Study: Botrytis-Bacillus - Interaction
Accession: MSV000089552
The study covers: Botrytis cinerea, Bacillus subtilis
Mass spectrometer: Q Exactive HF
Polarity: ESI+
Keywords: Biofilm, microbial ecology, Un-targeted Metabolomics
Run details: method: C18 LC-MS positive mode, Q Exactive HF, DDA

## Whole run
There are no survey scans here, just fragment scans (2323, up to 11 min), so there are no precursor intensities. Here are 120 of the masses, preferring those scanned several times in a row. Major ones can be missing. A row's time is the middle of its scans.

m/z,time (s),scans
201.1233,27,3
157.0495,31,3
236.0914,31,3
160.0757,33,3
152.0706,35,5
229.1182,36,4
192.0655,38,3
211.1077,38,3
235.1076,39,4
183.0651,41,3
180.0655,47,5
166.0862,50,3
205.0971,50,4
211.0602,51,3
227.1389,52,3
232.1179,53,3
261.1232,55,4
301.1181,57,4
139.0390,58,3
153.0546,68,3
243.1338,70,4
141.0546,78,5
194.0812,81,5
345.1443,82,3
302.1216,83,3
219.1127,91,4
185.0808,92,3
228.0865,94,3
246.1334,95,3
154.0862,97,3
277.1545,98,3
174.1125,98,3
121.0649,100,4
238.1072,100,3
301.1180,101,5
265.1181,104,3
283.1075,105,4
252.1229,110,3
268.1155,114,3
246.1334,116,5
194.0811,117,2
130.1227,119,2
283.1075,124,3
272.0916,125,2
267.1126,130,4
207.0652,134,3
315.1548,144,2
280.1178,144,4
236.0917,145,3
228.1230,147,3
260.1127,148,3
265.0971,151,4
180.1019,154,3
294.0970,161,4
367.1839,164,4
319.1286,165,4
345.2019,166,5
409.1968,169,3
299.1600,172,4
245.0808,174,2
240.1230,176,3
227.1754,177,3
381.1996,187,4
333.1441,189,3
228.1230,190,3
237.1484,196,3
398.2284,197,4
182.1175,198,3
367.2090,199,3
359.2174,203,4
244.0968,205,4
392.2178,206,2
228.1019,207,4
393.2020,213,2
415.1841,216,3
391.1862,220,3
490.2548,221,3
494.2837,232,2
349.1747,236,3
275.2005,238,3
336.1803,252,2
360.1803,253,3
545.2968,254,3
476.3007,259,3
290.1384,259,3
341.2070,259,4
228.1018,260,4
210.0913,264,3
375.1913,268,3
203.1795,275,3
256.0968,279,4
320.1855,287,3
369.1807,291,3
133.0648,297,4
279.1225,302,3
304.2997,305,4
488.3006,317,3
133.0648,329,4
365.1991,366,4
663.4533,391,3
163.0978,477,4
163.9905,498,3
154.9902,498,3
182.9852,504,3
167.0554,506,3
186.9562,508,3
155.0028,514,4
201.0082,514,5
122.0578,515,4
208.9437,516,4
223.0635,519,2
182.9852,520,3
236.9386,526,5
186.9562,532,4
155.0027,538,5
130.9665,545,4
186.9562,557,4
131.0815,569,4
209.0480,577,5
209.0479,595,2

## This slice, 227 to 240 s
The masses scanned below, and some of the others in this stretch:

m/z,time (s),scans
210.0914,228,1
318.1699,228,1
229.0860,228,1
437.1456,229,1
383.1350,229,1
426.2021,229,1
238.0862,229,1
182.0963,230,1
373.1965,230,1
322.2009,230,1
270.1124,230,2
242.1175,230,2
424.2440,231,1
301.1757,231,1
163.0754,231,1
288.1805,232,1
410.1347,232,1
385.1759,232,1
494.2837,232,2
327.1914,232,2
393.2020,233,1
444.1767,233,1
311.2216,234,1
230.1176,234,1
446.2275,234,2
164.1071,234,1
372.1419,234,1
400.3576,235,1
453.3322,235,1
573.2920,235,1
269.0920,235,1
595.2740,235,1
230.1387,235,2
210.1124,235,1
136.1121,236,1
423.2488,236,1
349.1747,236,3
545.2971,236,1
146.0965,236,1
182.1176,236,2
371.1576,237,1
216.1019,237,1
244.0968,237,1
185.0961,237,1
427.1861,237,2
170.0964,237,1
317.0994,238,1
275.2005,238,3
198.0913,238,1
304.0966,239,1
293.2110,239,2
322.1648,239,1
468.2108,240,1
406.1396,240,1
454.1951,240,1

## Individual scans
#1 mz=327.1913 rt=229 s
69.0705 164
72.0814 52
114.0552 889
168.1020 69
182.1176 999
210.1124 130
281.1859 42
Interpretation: C16H27N2O5+; most likely C16H26N2O5 as [M+H]+. No structure assigned. (p = 0.95). Class: Carboxylic acids and derivatives.
Assigned peaks:
- 69.0705 C5H9+
- 72.0814 C4H10N+
- 114.0552 C5H8NO2+
- 168.1020 C9H14NO2+
- 182.1176 C10H16NO2+
- 210.1124 C11H16NO3+
- 281.1859 C15H25N2O3+ (loss of CH2O2)

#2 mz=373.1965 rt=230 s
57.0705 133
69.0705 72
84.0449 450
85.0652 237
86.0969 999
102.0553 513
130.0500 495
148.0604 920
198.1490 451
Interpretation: C17H29N2O7+; most likely C17H28N2O7 as [M+H]+. No structure assigned. (p = 0.98).
Assigned peaks:
- 57.0705 C4H9+
- 69.0705 C5H9+
- 84.0449 C4H6NO+
- 85.0652 C5H9O+
- 86.0969 C5H12N+
- 102.0553 C4H8NO2+
- 130.0500 C5H8NO3+
- 148.0604 C5H10NO4+
- 198.1490 C11H20NO2+

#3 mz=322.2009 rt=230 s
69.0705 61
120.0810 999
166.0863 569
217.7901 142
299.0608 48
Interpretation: C18H28NO4+; most likely C18H27NO4 as [M+H]+. No structure assigned. (p = 0.97). Class: Carboxylic acids and derivatives.
Assigned peaks:
- 69.0705 C5H9+
- 120.0810 C8H10N+
- 166.0863 C9H12NO2+

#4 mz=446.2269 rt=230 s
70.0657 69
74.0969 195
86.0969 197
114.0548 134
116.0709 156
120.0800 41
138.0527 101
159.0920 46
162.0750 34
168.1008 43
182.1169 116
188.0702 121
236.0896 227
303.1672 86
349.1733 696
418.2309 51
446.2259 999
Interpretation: C21H33N3NaO6+; most likely C21H33N3O6 as [M+Na]+. No structure assigned. Another ion of the same compound would help confirm this. (p = 0.87).
Assigned peaks:
- 70.0657 C4H8N+
- 74.0969 C4H12N+
- 86.0969 C5H12N+
- 114.0548 C5H8NO2+
- 116.0709 C5H10NO2+
- 138.0527 C5H9NNaO2+
- 159.0920 C10H11N2+
- 182.1169 C10H16NO2+
- 188.0702 C11H10NO2+
- 236.0896 C10H15NNaO4+
- 349.1733 C16H26N2NaO5+ (loss of C5H7NO)
- 418.2309 C20H33N3NaO5+ (loss of CO)
- 446.2259 C21H33N3NaO6+ precursor

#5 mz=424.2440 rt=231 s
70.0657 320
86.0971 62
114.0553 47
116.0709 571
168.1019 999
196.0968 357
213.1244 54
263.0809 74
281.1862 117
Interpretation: Elutes with scan 4, and the two masses fit one molecule, C21H33N3O6, as [M+Na]+ there and [M+H]+ here. That would make the ion C21H34N3O6+.
Assigned peaks:
- 70.0657 C4H8N+
- 86.0971 C5H12N+
- 114.0553 C5H8NO2+
- 116.0709 C5H10NO2+
- 168.1019 C9H14NO2+
- 196.0968 C10H14NO3+
- 213.1244 C10H17N2O3+
- 281.1862 C15H25N2O3+

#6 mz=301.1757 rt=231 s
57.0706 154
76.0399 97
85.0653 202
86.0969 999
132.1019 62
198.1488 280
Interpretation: C14H25N2O5+; most likely C14H24N2O5 as [M+H]+. No structure assigned. (p = 0.99).
Assigned peaks:
- 57.0706 C4H9+
- 76.0399 C2H6NO2+
- 85.0653 C5H9O+
- 86.0969 C5H12N+
- 132.1019 C6H14NO2+
- 198.1488 C11H20NO2+

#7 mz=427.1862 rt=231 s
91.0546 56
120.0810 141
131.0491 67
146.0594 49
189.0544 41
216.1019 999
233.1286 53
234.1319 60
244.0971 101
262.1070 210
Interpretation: C23H27N2O6+; most likely C23H26N2O6 as [M+H]+. No structure assigned. (p = 0.94). Class: Carboxylic acids and derivatives.
Possible structures for C23H26N2O6 [M+H]+ (probability):
- O=C(CCCC(=O)NC(Cc1ccccc1)C(=O)O)NC(Cc1ccccc1)C(=O)O (in silico) (0.12)
- none of these (0.88)
Assigned peaks:
- 91.0546 C7H7+
- 120.0810 C8H10N+
- 131.0491 C9H7O+
- 146.0594 C9H8NO+
- 189.0544 C11H9O3+
- 216.1019 C13H14NO2+
- 233.1286 C13H17N2O2+
- 244.0971 C14H14NO3+
- 262.1070 C14H16NO4+

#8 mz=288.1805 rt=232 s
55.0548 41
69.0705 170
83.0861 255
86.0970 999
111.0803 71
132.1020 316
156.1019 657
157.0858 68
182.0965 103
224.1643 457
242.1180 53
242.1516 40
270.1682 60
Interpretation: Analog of 2-(3-carboxypropanoylamino)-3-methylpentanoic acid (CCC(C)C(NC(=O)CCC(=O)O)C(=O)O); mass difference +56.0626, +C4H8. Ion C14H26NO5+, neutral C14H25NO5. Treat the relationship as a lead only.
Assigned peaks:
- 69.0705 C5H9+
- 86.0970 C5H12N+
- 111.0803 C7H11O+
- 132.1020 C6H14NO2+
- 156.1019 C8H14NO2+
- 157.0858 C8H13O3+
- 224.1643 C13H22NO2+ (loss of CH2O2 + H2O)

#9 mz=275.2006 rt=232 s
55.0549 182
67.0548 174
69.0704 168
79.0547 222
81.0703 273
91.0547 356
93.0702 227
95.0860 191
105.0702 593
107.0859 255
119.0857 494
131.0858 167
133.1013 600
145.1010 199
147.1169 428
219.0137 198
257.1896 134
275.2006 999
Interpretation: Ion formula C18H27O2+; adduct and structure open. (p = 1.00). Class: Fatty Acyls.
Assigned peaks:
- 55.0549 C4H7+
- 67.0548 C5H7+
- 69.0704 C5H9+
- 79.0547 C6H7+
- 81.0703 C6H9+
- 91.0547 C7H7+
- 93.0702 C7H9+
- 95.0860 C7H11+
- 105.0702 C8H9+
- 107.0859 C8H11+
- 119.0857 C9H11+
- 131.0858 C10H11+
- 133.1013 C10H13+
- 145.1010 C11H13+
- 147.1169 C11H15+
- 257.1896 C18H25O+ (loss of H2O)
- 275.2006 C18H27O2+ precursor

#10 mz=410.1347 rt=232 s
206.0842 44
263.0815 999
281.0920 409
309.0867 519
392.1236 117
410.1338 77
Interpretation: C21H20N3O6+; most likely C21H19N3O6 as [M+H]+. No structure assigned. (p = 0.96).
Possible structures for C21H19N3O6 [M+H]+ (probability):
- CC(O)C(NC(=O)c1cc2c([nH]c3ccccc32)c(-c2ccc(CO)o2)n1)C(=O)O (in silico) (0.16)
- none of these (0.84)
Assigned peaks:
- 263.0815 C16H11N2O2+
- 281.0920 C16H13N2O3+
- 309.0867 C17H13N2O4+
- 410.1338 C21H20N3O6+ precursor

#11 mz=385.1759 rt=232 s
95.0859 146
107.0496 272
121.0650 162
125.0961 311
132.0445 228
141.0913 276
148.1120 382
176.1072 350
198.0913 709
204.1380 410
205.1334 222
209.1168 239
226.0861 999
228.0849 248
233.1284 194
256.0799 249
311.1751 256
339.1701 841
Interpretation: C21H25N2O5+; most likely C21H24N2O5 as [M+H]+. No structure assigned. (p = 0.94).
Assigned peaks:
- 95.0859 C7H11+
- 107.0496 C7H7O+
- 121.0650 C8H9O+
- 125.0961 C8H13O+
- 132.0445 C8H6NO+
- 141.0913 C8H13O2+
- 148.1120 C10H14N+
- 176.1072 C11H14NO+
- 198.0913 C13H12NO+
- 204.1380 C13H18NO+
- 205.1334 C12H17N2O+
- 209.1168 C12H17O3+
- 226.0861 C14H12NO2+
- 233.1284 C13H17N2O2+
- 311.1751 C19H23N2O2+ (loss of C2H2O3)
- 339.1701 C20H23N2O3+ (loss of CH2O2)

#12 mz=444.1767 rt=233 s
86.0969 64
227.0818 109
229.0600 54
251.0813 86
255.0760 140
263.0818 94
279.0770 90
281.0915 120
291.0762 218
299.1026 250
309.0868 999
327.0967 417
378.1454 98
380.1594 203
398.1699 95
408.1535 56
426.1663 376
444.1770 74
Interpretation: C22H26N3O7+; most likely C22H25N3O7 as [M+H]+. No structure assigned. (p = 0.98).
Assigned peaks:
- 86.0969 C5H12N+
- 227.0818 C13H11N2O2+
- 251.0813 C15H11N2O2+
- 255.0760 C14H11N2O3+
- 263.0818 C16H11N2O2+
- 279.0770 C16H11N2O3+
- 299.1026 C16H15N2O4+
- 309.0868 C17H13N2O4+
- 378.1454 C21H20N3O4+
- 380.1594 C18H24N2O7+•
- 426.1663 C22H24N3O6+ (loss of H2O)
- 444.1770 C22H26N3O7+ precursor

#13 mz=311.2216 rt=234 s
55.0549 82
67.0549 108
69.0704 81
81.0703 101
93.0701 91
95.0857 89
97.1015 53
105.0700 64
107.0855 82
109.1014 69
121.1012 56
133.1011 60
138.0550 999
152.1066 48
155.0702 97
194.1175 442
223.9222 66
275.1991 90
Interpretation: Tentative composition C18H31O4+. Some main peaks are unassigned, so the spectrum may be mixed.

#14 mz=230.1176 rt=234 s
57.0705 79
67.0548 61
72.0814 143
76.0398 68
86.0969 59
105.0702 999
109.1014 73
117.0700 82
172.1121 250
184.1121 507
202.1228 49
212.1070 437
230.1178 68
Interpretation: C14H16NO2+; most likely C14H15NO2 as [M+H]+. No structure assigned. (p = 0.97).
Assigned peaks:
- 57.0705 C4H9+
- 67.0548 C5H7+
- 72.0814 C4H10N+
- 76.0398 C2H6NO2+
- 105.0702 C8H9+
- 109.1014 C8H13+
- 117.0700 C9H9+
- 172.1121 C12H14N+ (loss of C2H2O2)
- 184.1121 C13H14N+ (loss of CH2O2)
- 202.1228 C13H16NO+ (loss of CO)
- 212.1070 C14H14NO+ (loss of H2O)
- 230.1178 C14H16NO2+ precursor

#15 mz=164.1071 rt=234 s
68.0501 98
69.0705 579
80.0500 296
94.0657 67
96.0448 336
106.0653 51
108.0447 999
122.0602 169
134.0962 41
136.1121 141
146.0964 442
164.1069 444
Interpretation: Ion formula C10H14NO+; adduct and structure open. Possibly formed in the source. (p = 1.00).
Assigned peaks:
- 68.0501 C4H6N+ (loss of C6H8O)
- 69.0705 C5H9+ (loss of C5H5NO)
- 80.0500 C5H6N+ (loss of C5H8O)
- 94.0657 C6H8N+ (loss of C4H6O)
- 96.0448 C5H6NO+ (loss of C5H8)
- 106.0653 C7H8N+ (loss of C3H6O)
- 108.0447 C6H6NO+ (loss of C4H8)
- 122.0602 C7H8NO+ (loss of C3H6)
- 134.0962 C9H12N+ (loss of CH2O)
- 136.1121 C9H14N+ (loss of CO)
- 146.0964 C10H12N+ (loss of H2O)
- 164.1069 C10H14NO+ precursor

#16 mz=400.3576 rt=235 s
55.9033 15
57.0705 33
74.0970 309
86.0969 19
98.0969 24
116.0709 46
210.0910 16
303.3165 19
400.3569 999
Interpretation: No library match. Candidate ion formulas, none certain: C27H46NO+ 0.82. The first would be C27H45NO as [M+H]+. Assuming C27H46NO+: fragments: 98.0969 C6H12N+, 86.0969 C5H12N+, 74.0970 C4H12N+, 57.0705 C4H9+.

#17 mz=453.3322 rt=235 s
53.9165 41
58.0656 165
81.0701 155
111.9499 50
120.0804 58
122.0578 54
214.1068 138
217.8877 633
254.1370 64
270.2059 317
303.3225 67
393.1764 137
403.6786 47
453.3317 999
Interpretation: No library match. No formula scored well. By mass alone: 81.0701 C6H9+, 58.0656 C3H8N+.

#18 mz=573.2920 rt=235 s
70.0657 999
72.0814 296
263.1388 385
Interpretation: Ion formula C29H41N4O8+; adduct and structure open. Another ion of the same compound would help confirm this. (p = 0.97).
Assigned peaks:
- 70.0657 C4H8N+
- 72.0814 C4H10N+
- 263.1388 C14H19N2O3+

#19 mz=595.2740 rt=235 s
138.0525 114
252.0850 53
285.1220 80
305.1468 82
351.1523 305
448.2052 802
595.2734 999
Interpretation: C29H40N4NaO8+; most likely C29H40N4O8 as [M+Na]+. No structure assigned. (p = 0.98).
Assigned peaks:
- 138.0525 C5H9NNaO2+
- 252.0850 C10H15NNaO5+
- 285.1220 C14H18N2NaO3+
- 448.2052 C20H31N3NaO7+
- 595.2734 C29H40N4NaO8+ precursor

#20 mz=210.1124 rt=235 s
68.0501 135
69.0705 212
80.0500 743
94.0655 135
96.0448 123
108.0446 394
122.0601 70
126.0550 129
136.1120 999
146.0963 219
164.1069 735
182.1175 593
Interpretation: Ion formula C11H16NO3+; adduct and structure open. (p = 1.00). Class: Carboxylic acids and derivatives. Possibly formed in the source.
Assigned peaks:
- 68.0501 C4H6N+
- 69.0705 C5H9+
- 80.0500 C5H6N+
- 94.0655 C6H8N+
- 96.0448 C5H6NO+
- 108.0446 C6H6NO+
- 122.0601 C7H8NO+ (loss of C4H8O2)
- 126.0550 C6H8NO2+ (loss of C5H8O)
- 136.1120 C9H14N+ (loss of C2H2O3)
- 146.0963 C10H12N+ (loss of CH2O2 + H2O)
- 164.1069 C10H14NO+ (loss of CH2O2)
- 182.1175 C10H16NO2+ (loss of CO)

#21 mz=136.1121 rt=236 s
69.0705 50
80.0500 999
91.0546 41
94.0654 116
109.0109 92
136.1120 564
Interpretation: Ion formula C9H14N+; adduct and structure open. (p = 1.00).
Assigned peaks:
- 69.0705 C5H9+ (loss of C4H5N)
- 80.0500 C5H6N+ (loss of C4H8)
- 91.0546 C7H7+ (loss of C2H7N)
- 94.0654 C6H8N+ (loss of C3H6)
- 136.1120 C9H14N+ precursor

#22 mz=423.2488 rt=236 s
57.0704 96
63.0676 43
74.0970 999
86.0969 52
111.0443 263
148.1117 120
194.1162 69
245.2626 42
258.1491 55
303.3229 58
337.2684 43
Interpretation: Tentative composition C22H35N2O6+. Another ion of the same compound would help confirm this. (p = 0.63).
Assigned peaks:
- 57.0704 C4H9+
- 74.0970 C4H12N+
- 86.0969 C5H12N+
- 111.0443 C6H7O2+
- 148.1117 C10H14N+
- 258.1491 C16H20NO2+

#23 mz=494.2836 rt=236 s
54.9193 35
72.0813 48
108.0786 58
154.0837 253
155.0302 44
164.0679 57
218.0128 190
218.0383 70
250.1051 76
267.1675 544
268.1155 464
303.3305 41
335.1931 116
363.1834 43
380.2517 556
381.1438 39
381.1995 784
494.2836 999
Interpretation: C23H41N3NaO7+; most likely C23H41N3O7 as [M+Na]+. No structure assigned. (p = 0.99). Class: Carboxylic acids and derivatives.
Assigned peaks:
- 72.0813 C4H10N+
- 108.0786 C5H11NNa+
- 154.0837 C6H13NNaO2+
- 155.0302 C2H7N2O6+
- 164.0679 C7H11NNaO2+
- 218.0383 C4H9N3NaO6+
- 250.1051 C11H17NNaO4+
- 267.1675 C12H24N2NaO3+
- 268.1155 C11H19NNaO5+
- 380.2517 C18H35N3NaO4+
- 381.1995 C17H30N2NaO6+
- 494.2836 C23H41N3NaO7+ precursor

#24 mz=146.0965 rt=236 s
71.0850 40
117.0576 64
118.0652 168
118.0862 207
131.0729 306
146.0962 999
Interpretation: Ion formula C10H12N+; adduct and structure open. Possibly formed in the source. (p = 1.00).
Assigned peaks:
- 117.0576 C8H7N+•
- 118.0652 C8H8N+ (loss of C2H4)
- 131.0729 C9H9N+•
- 146.0962 C10H12N+ precursor

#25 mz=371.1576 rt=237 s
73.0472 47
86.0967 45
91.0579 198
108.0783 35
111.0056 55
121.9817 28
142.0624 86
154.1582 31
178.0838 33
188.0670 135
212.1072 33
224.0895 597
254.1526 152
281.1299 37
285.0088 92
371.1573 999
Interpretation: C18H24N2NaO5+; most likely C18H24N2O5 as [M+Na]+. No structure assigned. (p = 0.93).
Assigned peaks:
- 86.0967 C5H12N+
- 108.0783 C5H11NNa+
- 111.0056 C3H4NaO3+
- 142.0624 C8H9NNa+
- 178.0838 C8H13NNaO2+
- 212.1072 C14H14NO+
- 224.0895 C9H15NNaO4+
- 254.1526 C15H21NNaO+
- 281.1299 C17H17N2O2+
- 371.1573 C18H24N2NaO5+ precursor

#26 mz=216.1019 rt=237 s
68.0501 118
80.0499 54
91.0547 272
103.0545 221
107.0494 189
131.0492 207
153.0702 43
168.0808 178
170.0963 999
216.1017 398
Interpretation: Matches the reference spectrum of 3-phenyl-2-pyrrolylpropanoic acid. Formula C13H13NO2, ion [M+H]+, structure c1cccn1C(Cc1ccccc1)C(=O)O.
Assigned peaks:
- 68.0501 C4H6N+ (*n1cccc1)
- 80.0499 C5H6N+
- 91.0547 C7H7+ benzyl/tropylium
- 103.0545 C8H7+
- 107.0494 C7H7O+
- 131.0492 C9H7O+ (loss of C4H7NO)
- 153.0702 C12H9+ (loss of CH5NO2)
- 168.0808 C12H10N+ (loss of CH4O2)
- 170.0963 C12H12N+ (loss of CH2O2)
- 216.1017 C13H14NO2+ precursor

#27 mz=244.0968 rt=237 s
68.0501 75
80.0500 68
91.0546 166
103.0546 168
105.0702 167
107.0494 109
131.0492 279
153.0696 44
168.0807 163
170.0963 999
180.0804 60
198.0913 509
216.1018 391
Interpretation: Ion formula C14H14NO3+; adduct and structure open. (p = 1.00).
Assigned peaks:
- 68.0501 C4H6N+
- 80.0500 C5H6N+
- 91.0546 C7H7+
- 103.0546 C8H7+
- 105.0702 C8H9+
- 107.0494 C7H7O+
- 131.0492 C9H7O+
- 153.0696 C12H9+ (loss of C2H5NO3)
- 168.0807 C12H10N+ (loss of C2H4O3)
- 170.0963 C12H12N+ (loss of C2H2O3)
- 180.0804 C13H10N+ (loss of CH2O2 + H2O)
- 198.0913 C13H12NO+ (loss of CH2O2)
- 216.1018 C13H14NO2+ (loss of CO)

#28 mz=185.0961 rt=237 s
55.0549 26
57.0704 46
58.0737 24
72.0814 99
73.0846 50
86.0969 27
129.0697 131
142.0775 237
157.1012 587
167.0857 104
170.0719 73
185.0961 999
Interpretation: Ion formula C13H13O+; adduct and structure open. (p = 1.00).
Assigned peaks:
- 55.0549 C4H7+
- 129.0697 C10H9+ (loss of C3H4O)
- 142.0775 C11H10+•
- 157.1012 C12H13+ (loss of CO)
- 167.0857 C13H11+ (loss of H2O)
- 185.0961 C13H13O+ precursor

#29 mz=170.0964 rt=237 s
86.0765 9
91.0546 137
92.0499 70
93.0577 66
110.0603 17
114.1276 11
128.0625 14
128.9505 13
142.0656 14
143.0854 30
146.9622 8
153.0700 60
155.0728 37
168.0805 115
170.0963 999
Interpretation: Ion formula C12H12N+; adduct and structure open. Possibly formed in the source. (p = 1.00).
Assigned peaks:
- 91.0546 C7H7+ (loss of C5H5N)
- 92.0499 C6H6N+ (loss of C6H6)
- 93.0577 C6H7N+•
- 142.0656 C10H8N+ (loss of C2H4)
- 143.0854 C11H11+ (loss of HCN)
- 153.0700 C12H9+ (loss of NH3)
- 155.0728 C11H9N+•
- 170.0963 C12H12N+ precursor

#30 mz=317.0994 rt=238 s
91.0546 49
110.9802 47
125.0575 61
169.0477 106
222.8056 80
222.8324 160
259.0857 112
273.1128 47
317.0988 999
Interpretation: Tentative composition C15H18NaO6+. This scan alone may not settle the call.

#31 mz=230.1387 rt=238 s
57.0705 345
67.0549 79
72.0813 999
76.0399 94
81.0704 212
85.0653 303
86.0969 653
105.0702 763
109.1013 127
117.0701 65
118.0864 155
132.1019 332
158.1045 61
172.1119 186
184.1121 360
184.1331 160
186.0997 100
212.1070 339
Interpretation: C11H20NO4+; most likely C11H19NO4 as [M+H]+. No structure assigned. (p = 0.97). Class: Carboxylic acids and derivatives.
Assigned peaks:
- 57.0705 C4H9+
- 67.0549 C5H7+
- 72.0813 C4H10N+
- 76.0399 C2H6NO2+
- 81.0704 C6H9+
- 85.0653 C5H9O+
- 86.0969 C5H12N+
- 105.0702 C8H9+
- 109.1013 C8H13+
- 117.0701 C9H9+
- 118.0864 C5H12NO2+
- 132.1019 C6H14NO2+ (loss of C5H6O2)
- 184.1331 C10H18NO2+ (loss of CH2O2)

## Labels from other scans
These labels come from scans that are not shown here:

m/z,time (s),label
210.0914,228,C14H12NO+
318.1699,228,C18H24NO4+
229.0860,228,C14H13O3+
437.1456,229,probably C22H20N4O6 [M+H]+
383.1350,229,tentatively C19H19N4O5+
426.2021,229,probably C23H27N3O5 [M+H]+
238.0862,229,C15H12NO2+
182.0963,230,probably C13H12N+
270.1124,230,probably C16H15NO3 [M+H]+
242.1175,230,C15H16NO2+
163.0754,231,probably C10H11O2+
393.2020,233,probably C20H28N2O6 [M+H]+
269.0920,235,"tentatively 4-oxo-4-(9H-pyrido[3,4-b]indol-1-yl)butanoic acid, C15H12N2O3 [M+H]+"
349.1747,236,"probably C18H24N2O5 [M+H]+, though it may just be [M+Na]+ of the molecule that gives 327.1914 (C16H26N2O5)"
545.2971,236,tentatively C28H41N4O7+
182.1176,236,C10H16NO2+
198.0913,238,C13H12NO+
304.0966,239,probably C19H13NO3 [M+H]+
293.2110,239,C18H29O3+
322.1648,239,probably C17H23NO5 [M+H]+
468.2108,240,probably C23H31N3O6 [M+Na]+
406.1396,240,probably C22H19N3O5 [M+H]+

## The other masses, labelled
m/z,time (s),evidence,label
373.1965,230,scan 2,probably C17H28N2O7 [M+H]+
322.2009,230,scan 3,probably C18H27NO4 [M+H]+
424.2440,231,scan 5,probably C21H33N3O6 [M+H]+
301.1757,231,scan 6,probably C14H24N2O5 [M+H]+
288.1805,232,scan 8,C14H26NO5+
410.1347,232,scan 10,probably C21H19N3O6 [M+H]+
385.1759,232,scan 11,probably C21H24N2O5 [M+H]+
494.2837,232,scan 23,probably C23H41N3O7 [M+Na]+
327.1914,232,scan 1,probably C16H26N2O5 [M+H]+
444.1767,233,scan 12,probably C22H25N3O7 [M+H]+
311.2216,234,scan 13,tentatively C18H31O4+ (the spectrum may be mixed)
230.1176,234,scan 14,probably C14H15NO2 [M+H]+
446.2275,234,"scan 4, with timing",probably [M+Na]+ of the molecule that gives 424.2440 (C21H33N3O6)
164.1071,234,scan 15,C10H14NO+
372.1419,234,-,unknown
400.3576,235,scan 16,unknown
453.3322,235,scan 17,unknown
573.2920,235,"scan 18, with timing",probably [M+H]+ of the molecule that gives 595.2740 (C29H40N4O8)
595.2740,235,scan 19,probably C29H40N4O8 [M+Na]+
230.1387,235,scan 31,probably C11H19NO4 [M+H]+
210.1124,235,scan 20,C11H16NO3+
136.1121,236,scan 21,C9H14N+
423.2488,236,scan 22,tentatively C22H35N2O6+
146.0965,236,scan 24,C10H12N+
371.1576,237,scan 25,probably C18H24N2O5 [M+Na]+
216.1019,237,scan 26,"putatively 3-phenyl-2-pyrrolylpropanoic acid, C13H13NO2 [M+H]+"
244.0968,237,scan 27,C14H14NO3+
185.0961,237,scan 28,C13H13O+
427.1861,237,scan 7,probably C23H26N2O6 [M+H]+
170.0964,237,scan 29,C12H12N+
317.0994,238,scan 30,tentatively C15H18NaO6+
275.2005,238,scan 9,C18H27O2+
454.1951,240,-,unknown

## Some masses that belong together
- At 231 s, 2 masses probably come from one molecule, C21H33N3O6: 424.2440 [M+H]+ and 446.2275 [M+Na]+.
- At 235 s, 2 masses probably come from one molecule, C29H40N4O8: 595.2740 [M+Na]+ and 573.2920 [M+H]+.